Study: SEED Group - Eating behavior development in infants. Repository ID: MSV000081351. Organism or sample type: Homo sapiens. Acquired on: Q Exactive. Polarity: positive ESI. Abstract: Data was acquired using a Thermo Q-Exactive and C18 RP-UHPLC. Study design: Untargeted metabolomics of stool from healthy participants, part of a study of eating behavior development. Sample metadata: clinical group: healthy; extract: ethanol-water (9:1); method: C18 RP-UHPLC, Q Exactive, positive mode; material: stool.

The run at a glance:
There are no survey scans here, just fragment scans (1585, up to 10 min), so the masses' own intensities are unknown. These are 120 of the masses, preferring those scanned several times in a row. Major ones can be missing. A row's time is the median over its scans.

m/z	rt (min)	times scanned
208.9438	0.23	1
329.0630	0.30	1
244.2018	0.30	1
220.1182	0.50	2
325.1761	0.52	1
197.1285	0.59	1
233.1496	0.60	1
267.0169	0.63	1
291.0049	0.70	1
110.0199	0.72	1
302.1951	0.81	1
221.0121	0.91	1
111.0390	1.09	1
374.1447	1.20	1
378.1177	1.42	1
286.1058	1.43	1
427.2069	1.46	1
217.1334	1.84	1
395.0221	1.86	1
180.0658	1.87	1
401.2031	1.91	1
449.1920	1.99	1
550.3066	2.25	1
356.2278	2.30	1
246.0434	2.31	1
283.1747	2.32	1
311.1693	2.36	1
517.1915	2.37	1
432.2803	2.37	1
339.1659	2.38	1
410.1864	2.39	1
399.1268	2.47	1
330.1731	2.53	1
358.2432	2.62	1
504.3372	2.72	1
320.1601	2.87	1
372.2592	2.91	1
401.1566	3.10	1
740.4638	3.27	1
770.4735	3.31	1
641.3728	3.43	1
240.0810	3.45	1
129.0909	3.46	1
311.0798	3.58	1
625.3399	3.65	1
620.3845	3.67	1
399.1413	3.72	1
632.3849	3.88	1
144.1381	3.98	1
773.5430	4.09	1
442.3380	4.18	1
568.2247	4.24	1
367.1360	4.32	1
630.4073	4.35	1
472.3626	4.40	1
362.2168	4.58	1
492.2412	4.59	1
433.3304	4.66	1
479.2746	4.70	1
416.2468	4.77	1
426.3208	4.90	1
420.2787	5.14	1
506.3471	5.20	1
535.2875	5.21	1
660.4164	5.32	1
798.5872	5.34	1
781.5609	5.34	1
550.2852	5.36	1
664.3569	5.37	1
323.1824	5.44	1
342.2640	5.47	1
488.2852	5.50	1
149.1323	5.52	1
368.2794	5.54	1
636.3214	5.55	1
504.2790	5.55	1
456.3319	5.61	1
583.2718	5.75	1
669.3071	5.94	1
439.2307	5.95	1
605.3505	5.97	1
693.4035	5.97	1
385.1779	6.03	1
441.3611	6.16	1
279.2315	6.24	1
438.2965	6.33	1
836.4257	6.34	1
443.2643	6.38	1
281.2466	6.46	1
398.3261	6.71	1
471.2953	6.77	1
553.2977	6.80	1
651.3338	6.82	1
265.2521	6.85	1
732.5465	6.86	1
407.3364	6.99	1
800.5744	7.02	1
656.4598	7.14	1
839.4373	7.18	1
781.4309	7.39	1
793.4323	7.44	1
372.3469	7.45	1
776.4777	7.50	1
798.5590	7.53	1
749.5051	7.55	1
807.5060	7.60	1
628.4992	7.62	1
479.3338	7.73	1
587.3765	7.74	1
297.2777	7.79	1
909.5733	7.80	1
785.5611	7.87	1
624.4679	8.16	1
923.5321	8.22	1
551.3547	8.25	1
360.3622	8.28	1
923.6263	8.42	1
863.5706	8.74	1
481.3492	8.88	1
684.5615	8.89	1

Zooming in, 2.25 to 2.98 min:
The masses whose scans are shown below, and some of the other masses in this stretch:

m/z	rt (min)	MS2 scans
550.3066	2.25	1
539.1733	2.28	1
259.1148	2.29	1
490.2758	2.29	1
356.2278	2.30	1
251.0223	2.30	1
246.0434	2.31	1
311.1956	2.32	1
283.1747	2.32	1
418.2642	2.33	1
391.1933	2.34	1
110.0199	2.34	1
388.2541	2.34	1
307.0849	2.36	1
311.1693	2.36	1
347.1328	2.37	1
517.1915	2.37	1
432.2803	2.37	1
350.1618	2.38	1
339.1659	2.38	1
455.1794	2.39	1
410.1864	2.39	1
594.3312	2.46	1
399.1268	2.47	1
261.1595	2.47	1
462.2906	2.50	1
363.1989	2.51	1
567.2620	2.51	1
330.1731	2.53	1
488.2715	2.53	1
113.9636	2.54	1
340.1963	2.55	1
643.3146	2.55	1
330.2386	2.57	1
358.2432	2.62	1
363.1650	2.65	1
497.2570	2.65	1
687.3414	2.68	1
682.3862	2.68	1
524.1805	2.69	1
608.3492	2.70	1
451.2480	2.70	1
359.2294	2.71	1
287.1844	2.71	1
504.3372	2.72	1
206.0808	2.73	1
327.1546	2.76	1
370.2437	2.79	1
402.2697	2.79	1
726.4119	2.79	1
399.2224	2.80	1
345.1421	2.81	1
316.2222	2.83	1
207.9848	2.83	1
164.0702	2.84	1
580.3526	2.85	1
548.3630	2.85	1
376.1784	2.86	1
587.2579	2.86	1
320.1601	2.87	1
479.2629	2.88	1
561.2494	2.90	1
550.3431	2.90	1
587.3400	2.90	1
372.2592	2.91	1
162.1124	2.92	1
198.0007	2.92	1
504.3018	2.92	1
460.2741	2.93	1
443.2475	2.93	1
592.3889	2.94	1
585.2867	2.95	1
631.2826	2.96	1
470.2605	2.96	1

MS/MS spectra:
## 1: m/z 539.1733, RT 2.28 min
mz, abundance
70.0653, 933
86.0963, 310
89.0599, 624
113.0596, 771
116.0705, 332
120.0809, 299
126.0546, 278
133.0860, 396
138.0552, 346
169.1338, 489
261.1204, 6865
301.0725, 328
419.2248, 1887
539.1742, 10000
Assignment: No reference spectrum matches. No confident formula. By mass alone: 169.1338 C9H17N2O+, 138.0552 C7H8NO2+, 89.0599 C4H9O2+, 70.0653 C4H8N+.

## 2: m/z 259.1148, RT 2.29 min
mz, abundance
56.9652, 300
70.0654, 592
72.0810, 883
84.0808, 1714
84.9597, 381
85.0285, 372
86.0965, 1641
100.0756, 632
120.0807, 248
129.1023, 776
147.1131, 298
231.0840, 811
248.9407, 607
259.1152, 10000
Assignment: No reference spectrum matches. Ranked ion formulas (unconfirmed): C8H15N6O4+ 0.17. Losses from the precursor: C2H4 to 231.0840. By mass alone: 129.1023 C6H13N2O+, 120.0807 C8H10N+, 100.0756 C5H10NO+, 86.0965 C5H12N+, 84.0808 C5H10N+, 72.0810 C4H10N+. Commonly read as 86.0965 (leucine or isoleucine immonium), 84.0808 (lysine or pipecolate immonium), though other structures fit.

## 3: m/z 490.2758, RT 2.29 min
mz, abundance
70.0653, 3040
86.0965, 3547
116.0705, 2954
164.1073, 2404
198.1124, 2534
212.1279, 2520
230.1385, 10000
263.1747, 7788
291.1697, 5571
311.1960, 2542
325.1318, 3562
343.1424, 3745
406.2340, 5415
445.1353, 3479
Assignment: Ion C22H40N3O9+, likely [M+H]+ of C22H39N3O9; structure open. Likely class: Carboxylic acids and derivatives.
Fragment ions: 70.0653 C4H8N+; 86.0965 C5H12N+; 116.0705 C5H10NO2+; 164.1073 C10H14NO+; 198.1124 C10H16NO3+; 212.1279 C11H18NO3+; 230.1385 C11H20NO4+; 263.1747 C15H23N2O2+; 311.1960 C16H27N2O4+; 343.1424 C19H21NO5+•; 406.2340 C21H32N3O5+

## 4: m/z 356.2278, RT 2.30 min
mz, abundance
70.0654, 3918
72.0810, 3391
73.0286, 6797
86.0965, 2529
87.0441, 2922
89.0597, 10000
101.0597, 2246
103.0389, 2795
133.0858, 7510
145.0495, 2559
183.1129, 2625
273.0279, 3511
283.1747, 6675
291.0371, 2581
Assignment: Ion formula probably C15H34NO8+. This ion alone may not settle the call.
Fragment ions: 70.0654 C4H8N+; 72.0810 C4H10N+; 73.0286 C3H5O2+; 86.0965 C5H12N+; 87.0441 C4H7O2+; 89.0597 C4H9O2+; 101.0597 C5H9O2+; 103.0389 C4H7O3+; 145.0495 C6H9O4+; 283.1747 C12H27O7+

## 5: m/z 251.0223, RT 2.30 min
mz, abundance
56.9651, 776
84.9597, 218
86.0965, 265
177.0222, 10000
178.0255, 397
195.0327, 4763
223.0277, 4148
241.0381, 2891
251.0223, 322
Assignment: Reads as calcium adduct ion (CaC10H11O5+).

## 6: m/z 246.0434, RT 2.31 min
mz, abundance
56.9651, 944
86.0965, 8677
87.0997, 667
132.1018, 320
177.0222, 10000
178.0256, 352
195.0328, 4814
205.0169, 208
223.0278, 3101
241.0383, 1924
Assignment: Reads as calcium adduct ion (CaC11H12NO3+).

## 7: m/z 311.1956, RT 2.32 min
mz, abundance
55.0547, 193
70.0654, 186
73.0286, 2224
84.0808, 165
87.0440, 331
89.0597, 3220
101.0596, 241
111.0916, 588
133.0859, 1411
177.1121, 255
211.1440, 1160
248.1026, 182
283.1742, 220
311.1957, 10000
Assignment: Ion formula probably C16H27N2O4+. This ion alone may not settle the call.
Fragment ions: 55.0547 C4H7+; 70.0654 C4H8N+; 73.0286 C3H5O2+; 84.0808 C5H10N+; 87.0440 C4H7O2+; 101.0596 C5H9O2+; 111.0916 C6H11N2+; 211.1440 C11H19N2O2+; 311.1957 C16H27N2O4+ (precursor)

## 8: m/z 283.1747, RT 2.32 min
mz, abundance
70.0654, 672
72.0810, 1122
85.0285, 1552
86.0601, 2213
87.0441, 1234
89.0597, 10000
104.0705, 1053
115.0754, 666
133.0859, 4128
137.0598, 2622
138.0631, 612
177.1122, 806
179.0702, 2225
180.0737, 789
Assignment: Tentatively Hexaethylene glycol, OCCOCCOCCOCCOCCOCCO (C12H26O7, [M+H]+).
Fragment ions: 85.0285 C4H5O2+; 87.0441 C4H7O2+; 89.0597 C4H9O2+; 115.0754 C6H11O2+; 137.0598 C8H9O2+; 177.1122 C8H17O4+
Structure candidates for C12H26O7 [M+H]+, most likely first: 58% Hexaethylene glycol, OCCOCCOCCOCCOCCOCCO; 42% other

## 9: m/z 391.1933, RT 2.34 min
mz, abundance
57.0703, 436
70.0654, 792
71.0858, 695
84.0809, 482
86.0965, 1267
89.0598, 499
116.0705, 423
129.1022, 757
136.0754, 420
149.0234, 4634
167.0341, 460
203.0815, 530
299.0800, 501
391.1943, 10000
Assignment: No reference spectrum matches. No confident formula. By mass alone: 129.1022 C6H13N2O+, 116.0705 C5H10NO2+, 89.0598 C4H9O2+, 86.0965 C5H12N+, 84.0809 C5H10N+, 71.0858 C5H11+, 70.0654 C4H8N+, 57.0703 C4H9+. Commonly read as 86.0965 (leucine or isoleucine immonium), 70.0654 (proline immonium), though other structures fit.

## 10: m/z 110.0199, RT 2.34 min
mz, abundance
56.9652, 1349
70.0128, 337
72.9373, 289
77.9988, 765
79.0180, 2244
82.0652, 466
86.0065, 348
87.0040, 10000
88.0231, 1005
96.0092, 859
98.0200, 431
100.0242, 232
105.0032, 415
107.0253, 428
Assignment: Likely inorganic or metal-containing ion. This scan alone may not settle the call.

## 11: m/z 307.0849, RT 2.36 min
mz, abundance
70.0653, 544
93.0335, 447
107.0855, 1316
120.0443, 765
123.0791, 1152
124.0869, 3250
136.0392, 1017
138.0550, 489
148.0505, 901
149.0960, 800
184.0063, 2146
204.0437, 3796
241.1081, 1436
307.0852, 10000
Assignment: Likely Cc1cc(C)nc(NS(=O)(=O)c2ccc(NC=O)cc2)n1 (C13H14N4O3S, [M+H]+). Likely class: Benzene and substituted derivatives.
Fragment ions: 70.0653 C4H8N+; 93.0335 C6H5O+; 107.0855 C8H11+; 120.0443 C7H6NO+ from *c1ccc(NC=O)cc1; 123.0791 C6H9N3+•; 124.0869 C6H10N3+ from *Nc1nc(C)cc(C)n1; 136.0392 C7H6NO2+; 138.0550 C7H8NO2+; 148.0505 C7H6N3O+; 149.0960 C10H13O+; 184.0063 C7H6NO3S+ from *S(=O)(=O)c1ccc(NC=O)cc1; 204.0437 C6H10N3O3S+; 241.1081 C13H13N4O+; 307.0852 C13H15N4O3S+ (precursor)
Structure candidates for C13H14N4O3S [M+H]+, most likely first: 70% Cc1cc(C)nc(NS(=O)(=O)c2ccc(NC=O)cc2)n1; 30% other

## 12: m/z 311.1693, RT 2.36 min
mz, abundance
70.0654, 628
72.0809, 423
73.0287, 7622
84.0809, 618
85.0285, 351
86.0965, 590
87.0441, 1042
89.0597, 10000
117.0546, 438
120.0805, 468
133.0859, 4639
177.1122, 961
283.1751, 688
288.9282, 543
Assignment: Tentatively O=COCCOCCOCCOCCOCCOCCO (C13H26O8, [M+H]+).
Fragment ions: 73.0287 C3H5O2+; 87.0441 C4H7O2+; 89.0597 C4H9O2+; 117.0546 C5H9O3+; 177.1122 C8H17O4+; 283.1751 C12H27O7+
Structure candidates for C13H26O8 [M+H]+, most likely first: 54% O=COCCOCCOCCOCCOCCOCCO; 5% O=C(O)CCOCCOCCOCCOCCOCCO; 41% other

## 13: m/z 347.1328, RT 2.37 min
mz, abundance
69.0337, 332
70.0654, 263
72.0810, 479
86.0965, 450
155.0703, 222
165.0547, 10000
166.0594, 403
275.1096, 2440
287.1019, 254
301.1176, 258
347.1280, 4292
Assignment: Ion formula probably C13H24NaO9+. This scan alone may not settle the call.
Fragment ions: 165.0547 C9H9O3+; 275.1096 C10H20NaO7+; 347.1280 C13H24NaO9+ (precursor)

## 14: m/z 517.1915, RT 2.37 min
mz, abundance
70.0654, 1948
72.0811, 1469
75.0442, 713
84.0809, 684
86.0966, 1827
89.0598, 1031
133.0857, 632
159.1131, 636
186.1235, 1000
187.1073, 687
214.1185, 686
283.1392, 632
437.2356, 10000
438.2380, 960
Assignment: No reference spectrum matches. No confident formula. Losses from the precursor: SO3 to 437.2356. By mass alone: 159.1131 C7H15N2O2+, 89.0598 C4H9O2+, 86.0966 C5H12N+, 84.0809 C5H10N+, 75.0442 C3H7O2+, 72.0811 C4H10N+, 70.0654 C4H8N+. Commonly read as 86.0966 (leucine or isoleucine immonium), 70.0654 (proline immonium), though other structures fit.

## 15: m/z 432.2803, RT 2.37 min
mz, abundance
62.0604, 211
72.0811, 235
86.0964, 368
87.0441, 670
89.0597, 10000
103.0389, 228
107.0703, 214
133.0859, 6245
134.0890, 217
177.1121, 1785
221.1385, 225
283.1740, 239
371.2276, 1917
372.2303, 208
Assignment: Likely Nonaethylene glycol, OCCOCCOCCOCCOCCOCCOCCOCCOCCO (C18H38O10, [M+NH4]+). Likely class: Organooxygen compounds.
Fragment ions: 87.0441 C4H7O2+; 89.0597 C4H9O2+ from *CCOCCO; 177.1121 C8H17O4+ from *CCOCCOCCOCCO; 371.2276 C16H35O9+ from *OCCOCCOCCOCCOCCOCCOCCOCCO
Structure candidates for C18H38O10 [M+NH4]+, most likely first: 86% Nonaethylene glycol, OCCOCCOCCOCCOCCOCCOCCOCCOCCO; 14% other

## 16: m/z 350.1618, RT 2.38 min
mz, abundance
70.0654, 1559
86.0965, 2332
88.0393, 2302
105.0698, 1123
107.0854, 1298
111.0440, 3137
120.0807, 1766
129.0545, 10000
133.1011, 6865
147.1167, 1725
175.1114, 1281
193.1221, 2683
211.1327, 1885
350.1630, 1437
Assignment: Ion formula probably C15H28NO6S+. This ion alone may not settle the call.
Fragment ions: 70.0654 C4H8N+; 86.0965 C5H12N+; 88.0393 C3H6NO2+; 105.0698 C8H9+; 107.0854 C8H11+; 111.0440 C6H7O2+; 120.0807 C8H10N+; 129.0545 C6H9O3+; 147.1167 C11H15+; 175.1114 C12H15O+; 193.1221 C12H17O2+; 211.1327 C12H19O3+; 350.1630 C15H28NO6S+ (precursor)

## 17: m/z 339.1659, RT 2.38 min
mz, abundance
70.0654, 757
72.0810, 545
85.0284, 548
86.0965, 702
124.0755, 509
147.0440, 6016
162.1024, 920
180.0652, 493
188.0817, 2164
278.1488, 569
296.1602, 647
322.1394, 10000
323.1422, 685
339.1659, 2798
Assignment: Level 4: C15H22N4O5 | [M+H]+.
Fragment ions: 70.0654 C4H8N+; 72.0810 C4H10N+; 85.0284 C4H5O2+; 86.0965 C5H12N+; 124.0755 C7H10NO+; 147.0440 C9H7O2+; 162.1024 C9H12N3+; 180.0652 C9H10NO3+; 188.0817 C10H10N3O+; 278.1488 C14H20N3O3+; 296.1602 C14H22N3O4+; 322.1394 C15H20N3O5+; 339.1659 C15H23N4O5+ (precursor)

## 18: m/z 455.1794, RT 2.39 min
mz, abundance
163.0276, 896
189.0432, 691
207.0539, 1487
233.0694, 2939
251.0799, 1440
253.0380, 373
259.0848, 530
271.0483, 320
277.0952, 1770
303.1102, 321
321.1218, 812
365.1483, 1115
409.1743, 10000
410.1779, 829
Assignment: Likely metal adduct ion.

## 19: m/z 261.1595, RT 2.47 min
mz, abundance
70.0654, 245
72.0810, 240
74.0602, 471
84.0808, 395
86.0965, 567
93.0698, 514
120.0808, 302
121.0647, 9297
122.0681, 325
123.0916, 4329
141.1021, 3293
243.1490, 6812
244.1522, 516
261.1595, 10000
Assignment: The ion is C15H21N2O2+.
Fragment ions: 74.0602 C3H8NO+; 84.0808 C5H10N+; 86.0965 C5H12N+; 93.0698 C7H9+; 121.0647 C8H9O+; 123.0916 C7H11N2+; 141.1021 C7H13N2O+; 243.1490 C15H19N2O+; 261.1595 C15H21N2O2+ (precursor)

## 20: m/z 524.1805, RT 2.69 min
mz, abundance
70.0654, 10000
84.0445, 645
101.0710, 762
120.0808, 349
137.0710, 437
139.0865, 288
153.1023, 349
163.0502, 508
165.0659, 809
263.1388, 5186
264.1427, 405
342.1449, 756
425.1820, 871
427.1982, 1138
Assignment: Ion C22H30N5O8S+, likely [M+NH4]+ of C22H26N4O8S; structure open. Likely class: Carboxylic acids and derivatives.
Fragment ions: 70.0654 C4H8N+; 84.0445 C4H6NO+; 101.0710 C4H9N2O+; 137.0710 C7H9N2O+; 163.0502 C8H7N2O2+; 165.0659 C8H9N2O2+; 263.1388 C14H19N2O3+; 425.1820 C22H25N4O5+; 427.1982 C22H27N4O5+

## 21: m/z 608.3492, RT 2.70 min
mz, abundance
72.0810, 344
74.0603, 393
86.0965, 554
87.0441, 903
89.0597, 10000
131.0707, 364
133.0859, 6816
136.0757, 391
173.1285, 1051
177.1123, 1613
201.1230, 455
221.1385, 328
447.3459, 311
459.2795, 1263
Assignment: Ion C25H54NO15+, likely [M+NH4]+ of C25H50O15; structure open. Likely class: Organooxygen compounds.
Fragment ions: 87.0441 C4H7O2+; 89.0597 C4H9O2+; 177.1123 C8H17O4+; 459.2795 C20H43O11+
Structure candidates for C25H50O15 [M+NH4]+, most likely first: 13% OCCOCCOCCOCCOCCOCCOCCOCCOCCOCCOC1OCC(O)C(O)C1O (in silico); 6% OCCOCCOCCOCCOCCOCCOCCOCCOCCOCCOC1OC(CO)C(O)C1O (in silico); 4% O=C(O)OCCOCCOCCOCCOCCOCCOCCOCCOCCOCCOCCOCCO; 77% other

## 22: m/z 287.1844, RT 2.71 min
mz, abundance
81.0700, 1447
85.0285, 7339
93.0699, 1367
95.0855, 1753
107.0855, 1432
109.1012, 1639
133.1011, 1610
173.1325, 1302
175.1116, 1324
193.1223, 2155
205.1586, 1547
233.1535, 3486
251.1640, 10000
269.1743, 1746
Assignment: Ion C15H27O5+, likely [M+H]+ of C15H26O5; structure open.
Fragment ions: 81.0700 C6H9+; 85.0285 C4H5O2+; 93.0699 C7H9+; 95.0855 C7H11+; 107.0855 C8H11+; 109.1012 C8H13+; 173.1325 C13H17+; 175.1116 C12H15O+; 193.1223 C12H17O2+; 205.1586 C14H21O+; 233.1535 C15H21O2+; 251.1640 C15H23O3+; 269.1743 C15H25O4+

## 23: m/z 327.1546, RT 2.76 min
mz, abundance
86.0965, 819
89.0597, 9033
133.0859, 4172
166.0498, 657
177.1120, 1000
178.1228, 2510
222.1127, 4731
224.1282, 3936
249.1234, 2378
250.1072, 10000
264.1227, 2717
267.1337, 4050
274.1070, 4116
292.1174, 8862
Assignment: Ion formula probably C15H23N2O6+. This scan alone may not settle the call.
Fragment ions: 86.0965 C5H12N+; 89.0597 C4H9O2+; 166.0498 C8H8NO3+; 177.1120 C8H17O4+; 178.1228 C11H16NO+; 222.1127 C12H16NO3+; 224.1282 C12H18NO3+; 249.1234 C13H17N2O3+; 250.1072 C13H16NO4+; 264.1227 C14H18NO4+; 267.1337 C13H19N2O4+; 274.1070 C15H16NO4+; 292.1174 C15H18NO5+

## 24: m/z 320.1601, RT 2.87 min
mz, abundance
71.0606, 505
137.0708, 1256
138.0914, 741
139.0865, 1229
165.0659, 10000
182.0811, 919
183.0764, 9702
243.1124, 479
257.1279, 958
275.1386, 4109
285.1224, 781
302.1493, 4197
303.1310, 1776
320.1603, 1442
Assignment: Ion C16H22N3O4+, likely [M+H]+ of C16H21N3O4; structure open.
Fragment ions: 71.0606 C3H7N2+; 137.0708 C7H9N2O+; 138.0914 C8H12NO+; 139.0865 C7H11N2O+; 165.0659 C8H9N2O2+; 182.0811 C9H12NO3+; 183.0764 C8H11N2O3+; 243.1124 C14H15N2O2+; 257.1279 C15H17N2O2+; 275.1386 C15H19N2O3+; 285.1224 C16H17N2O3+; 302.1493 C16H20N3O3+; 320.1603 C16H22N3O4+ (precursor)

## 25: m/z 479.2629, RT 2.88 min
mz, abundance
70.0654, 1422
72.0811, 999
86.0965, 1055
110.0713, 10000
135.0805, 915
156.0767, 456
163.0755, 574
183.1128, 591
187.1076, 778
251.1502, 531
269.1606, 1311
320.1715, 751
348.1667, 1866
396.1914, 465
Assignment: The ion is C22H35N6O6+. Likely class: Polypeptides.
Fragment ions: 70.0654 C4H8N+; 72.0811 C4H10N+; 86.0965 C5H12N+; 110.0713 C5H8N3+; 135.0805 C9H11O+; 156.0767 C6H10N3O2+; 163.0755 C10H11O2+; 183.1128 C9H15N2O2+; 187.1076 C8H15N2O3+; 251.1502 C12H19N4O2+; 269.1606 C12H21N4O3+; 320.1715 C15H22N5O3+; 348.1667 C16H22N5O4+

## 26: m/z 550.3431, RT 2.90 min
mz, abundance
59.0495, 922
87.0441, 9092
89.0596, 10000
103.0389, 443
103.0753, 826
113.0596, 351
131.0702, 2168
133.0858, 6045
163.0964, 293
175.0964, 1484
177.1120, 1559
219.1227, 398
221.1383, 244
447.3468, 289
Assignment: Ion C23H52NO13+, likely [M+NH4]+ of C23H48O13; structure open.
Fragment ions: 59.0495 C3H7O+; 87.0441 C4H7O2+; 89.0596 C4H9O2+; 103.0389 C4H7O3+; 103.0753 C5H11O2+; 131.0702 C6H11O3+; 175.0964 C8H15O4+; 177.1120 C8H17O4+

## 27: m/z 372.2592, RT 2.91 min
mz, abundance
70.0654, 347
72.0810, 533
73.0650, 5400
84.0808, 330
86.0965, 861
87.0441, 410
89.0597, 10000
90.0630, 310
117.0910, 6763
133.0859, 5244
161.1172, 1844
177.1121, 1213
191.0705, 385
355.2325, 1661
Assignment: Likely CCOCCOCCOCCOCCOCCOCCOCCO (C16H34O8, [M+NH4]+). Likely class: Organooxygen compounds.
Fragment ions: 73.0650 C4H9O+ from *CCOCC; 87.0441 C4H7O2+; 89.0597 C4H9O2+; 117.0910 C6H13O2+ from *CCOCCOCC; 161.1172 C8H17O3+ from *CCOCCOCCOCC; 177.1121 C8H17O4+; 355.2325 C16H35O8+
Structure candidates for C16H34O8 [M+NH4]+, most likely first: 73% CCOCCOCCOCCOCCOCCOCCOCCO; 27% other

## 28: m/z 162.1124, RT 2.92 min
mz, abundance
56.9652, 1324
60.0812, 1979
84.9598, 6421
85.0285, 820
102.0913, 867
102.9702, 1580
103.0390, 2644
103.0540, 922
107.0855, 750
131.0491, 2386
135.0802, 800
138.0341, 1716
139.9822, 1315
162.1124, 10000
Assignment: Ion formula probably C7H16NO3+.

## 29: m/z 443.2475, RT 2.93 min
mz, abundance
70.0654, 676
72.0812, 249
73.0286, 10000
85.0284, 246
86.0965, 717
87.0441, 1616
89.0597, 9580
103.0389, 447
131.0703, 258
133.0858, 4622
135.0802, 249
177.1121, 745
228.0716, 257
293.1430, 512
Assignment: Ion C19H39O11+, likely [M+H]+ of C19H38O11; structure open.
Fragment ions: 73.0286 C3H5O2+; 87.0441 C4H7O2+; 89.0597 C4H9O2+; 103.0389 C4H7O3+; 177.1121 C8H17O4+
Structure candidates for C19H38O11 [M+H]+, most likely first: 17% O=COCCOCCOCCOCCOCCOCCOCCOCCOCCO (in silico); 5% O=C(O)CCOCCOCCOCCOCCOCCOCCOCCOCCO; 78% other

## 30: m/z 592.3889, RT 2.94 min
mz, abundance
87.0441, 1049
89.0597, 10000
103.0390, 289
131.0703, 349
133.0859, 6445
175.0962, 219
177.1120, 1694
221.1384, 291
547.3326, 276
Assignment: Ion C26H58NO13+, likely [M+NH4]+ of C26H54O13; structure open. Likely class: Organooxygen compounds.
Fragment ions: 87.0441 C4H7O2+; 89.0597 C4H9O2+; 177.1120 C8H17O4+
Structure candidates for C26H54O13 [M+NH4]+, most likely first: 43% CCOCCOCCOCCOCCOCCOCCOCCOCCOCCOCCOCCOCCO; 5% OCCOCCOCCOCCOCCOCCCCOCCOCCOCCOCCOCCOCCO; 52% other

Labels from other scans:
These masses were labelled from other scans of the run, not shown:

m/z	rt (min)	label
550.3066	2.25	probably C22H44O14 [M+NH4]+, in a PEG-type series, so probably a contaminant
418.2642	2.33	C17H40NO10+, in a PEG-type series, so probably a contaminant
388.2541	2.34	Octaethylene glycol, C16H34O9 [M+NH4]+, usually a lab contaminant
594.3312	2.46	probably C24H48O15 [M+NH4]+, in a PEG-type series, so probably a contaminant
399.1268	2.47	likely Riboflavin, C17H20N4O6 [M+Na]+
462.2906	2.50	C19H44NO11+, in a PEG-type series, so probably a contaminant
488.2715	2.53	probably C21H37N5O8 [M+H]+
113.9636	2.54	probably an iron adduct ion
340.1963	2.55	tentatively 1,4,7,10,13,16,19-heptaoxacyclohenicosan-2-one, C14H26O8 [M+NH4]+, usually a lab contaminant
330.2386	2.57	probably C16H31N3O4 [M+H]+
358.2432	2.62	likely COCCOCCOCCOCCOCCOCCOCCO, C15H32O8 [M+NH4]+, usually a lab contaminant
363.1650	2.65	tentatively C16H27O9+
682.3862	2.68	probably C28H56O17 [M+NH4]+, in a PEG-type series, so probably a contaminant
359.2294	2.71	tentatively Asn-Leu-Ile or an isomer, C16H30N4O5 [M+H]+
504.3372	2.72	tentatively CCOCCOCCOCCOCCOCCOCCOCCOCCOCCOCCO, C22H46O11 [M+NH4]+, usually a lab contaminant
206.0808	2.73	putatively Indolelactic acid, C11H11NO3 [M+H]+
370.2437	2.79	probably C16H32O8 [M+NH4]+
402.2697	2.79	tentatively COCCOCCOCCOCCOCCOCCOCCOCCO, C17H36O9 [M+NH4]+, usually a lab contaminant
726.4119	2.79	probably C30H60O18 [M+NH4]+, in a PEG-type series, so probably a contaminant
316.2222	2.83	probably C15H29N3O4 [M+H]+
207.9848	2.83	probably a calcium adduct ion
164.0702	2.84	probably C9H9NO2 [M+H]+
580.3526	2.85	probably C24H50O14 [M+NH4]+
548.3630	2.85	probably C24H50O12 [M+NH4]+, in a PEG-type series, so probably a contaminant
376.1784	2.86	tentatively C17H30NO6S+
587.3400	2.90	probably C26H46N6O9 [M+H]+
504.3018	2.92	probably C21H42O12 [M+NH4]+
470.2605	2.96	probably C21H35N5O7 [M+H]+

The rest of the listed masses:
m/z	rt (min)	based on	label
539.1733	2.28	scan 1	not assigned
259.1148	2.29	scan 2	not assigned
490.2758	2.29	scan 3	probably C22H39N3O9 [M+H]+
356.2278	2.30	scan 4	tentatively C15H34NO8+
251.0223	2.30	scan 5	probably a calcium adduct ion
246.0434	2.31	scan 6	probably a calcium adduct ion
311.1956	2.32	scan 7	tentatively C16H27N2O4+
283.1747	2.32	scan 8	tentatively Hexaethylene glycol, C12H26O7 [M+H]+, usually a lab contaminant
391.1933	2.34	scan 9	not assigned
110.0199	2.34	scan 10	probably an inorganic or metal-containing ion
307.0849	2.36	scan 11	likely Cc1cc(C)nc(NS(=O)(=O)c2ccc(NC=O)cc2)n1, C13H14N4O3S [M+H]+
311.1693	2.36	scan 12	tentatively O=COCCOCCOCCOCCOCCOCCO, C13H26O8 [M+H]+, usually a lab contaminant
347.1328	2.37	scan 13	tentatively C13H24NaO9+
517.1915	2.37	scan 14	not assigned
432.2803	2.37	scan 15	likely Nonaethylene glycol, C18H38O10 [M+NH4]+, usually a lab contaminant
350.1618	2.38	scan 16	tentatively C15H28NO6S+
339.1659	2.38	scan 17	probably C15H22N4O5 [M+H]+
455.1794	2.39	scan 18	probably a metal adduct ion
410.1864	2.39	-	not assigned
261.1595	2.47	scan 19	C15H21N2O2+
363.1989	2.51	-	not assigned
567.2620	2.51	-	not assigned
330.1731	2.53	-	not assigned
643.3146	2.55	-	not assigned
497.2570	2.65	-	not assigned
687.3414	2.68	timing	probably [M+Na]+ of the molecule that gives 682.3862 (C28H56O17), in a PEG-type series, so probably a contaminant
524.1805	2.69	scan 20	probably C22H26N4O8S [M+NH4]+
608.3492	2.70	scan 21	probably C25H50O15 [M+NH4]+
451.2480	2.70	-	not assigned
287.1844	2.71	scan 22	probably C15H26O5 [M+H]+
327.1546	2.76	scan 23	tentatively C15H23N2O6+
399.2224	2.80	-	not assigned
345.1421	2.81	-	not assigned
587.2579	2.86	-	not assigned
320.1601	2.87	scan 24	probably C16H21N3O4 [M+H]+
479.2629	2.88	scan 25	C22H35N6O6+
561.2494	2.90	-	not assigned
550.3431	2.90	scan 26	probably C23H48O13 [M+NH4]+, in a PEG-type series, so probably a contaminant
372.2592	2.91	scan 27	likely CCOCCOCCOCCOCCOCCOCCOCCO, C16H34O8 [M+NH4]+, usually a lab contaminant
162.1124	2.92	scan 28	tentatively C7H16NO3+
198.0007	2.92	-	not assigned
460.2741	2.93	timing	probably [M+NH4]+ of the molecule that gives 443.2475 (C19H38O11)
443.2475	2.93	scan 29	probably C19H38O11 [M+H]+
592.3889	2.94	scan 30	probably C26H54O13 [M+NH4]+, in a PEG-type series, so probably a contaminant
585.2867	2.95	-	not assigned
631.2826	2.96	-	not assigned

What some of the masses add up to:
- At 2.68 min, 2 masses probably come from one molecule, C28H56O17, in a PEG-type series, so probably a contaminant: 682.3862 [M+NH4]+ and 687.3414 [M+Na]+.
- At 2.93 min, 2 masses probably come from one molecule, C19H38O11: 443.2475 [M+H]+ and 460.2741 [M+NH4]+.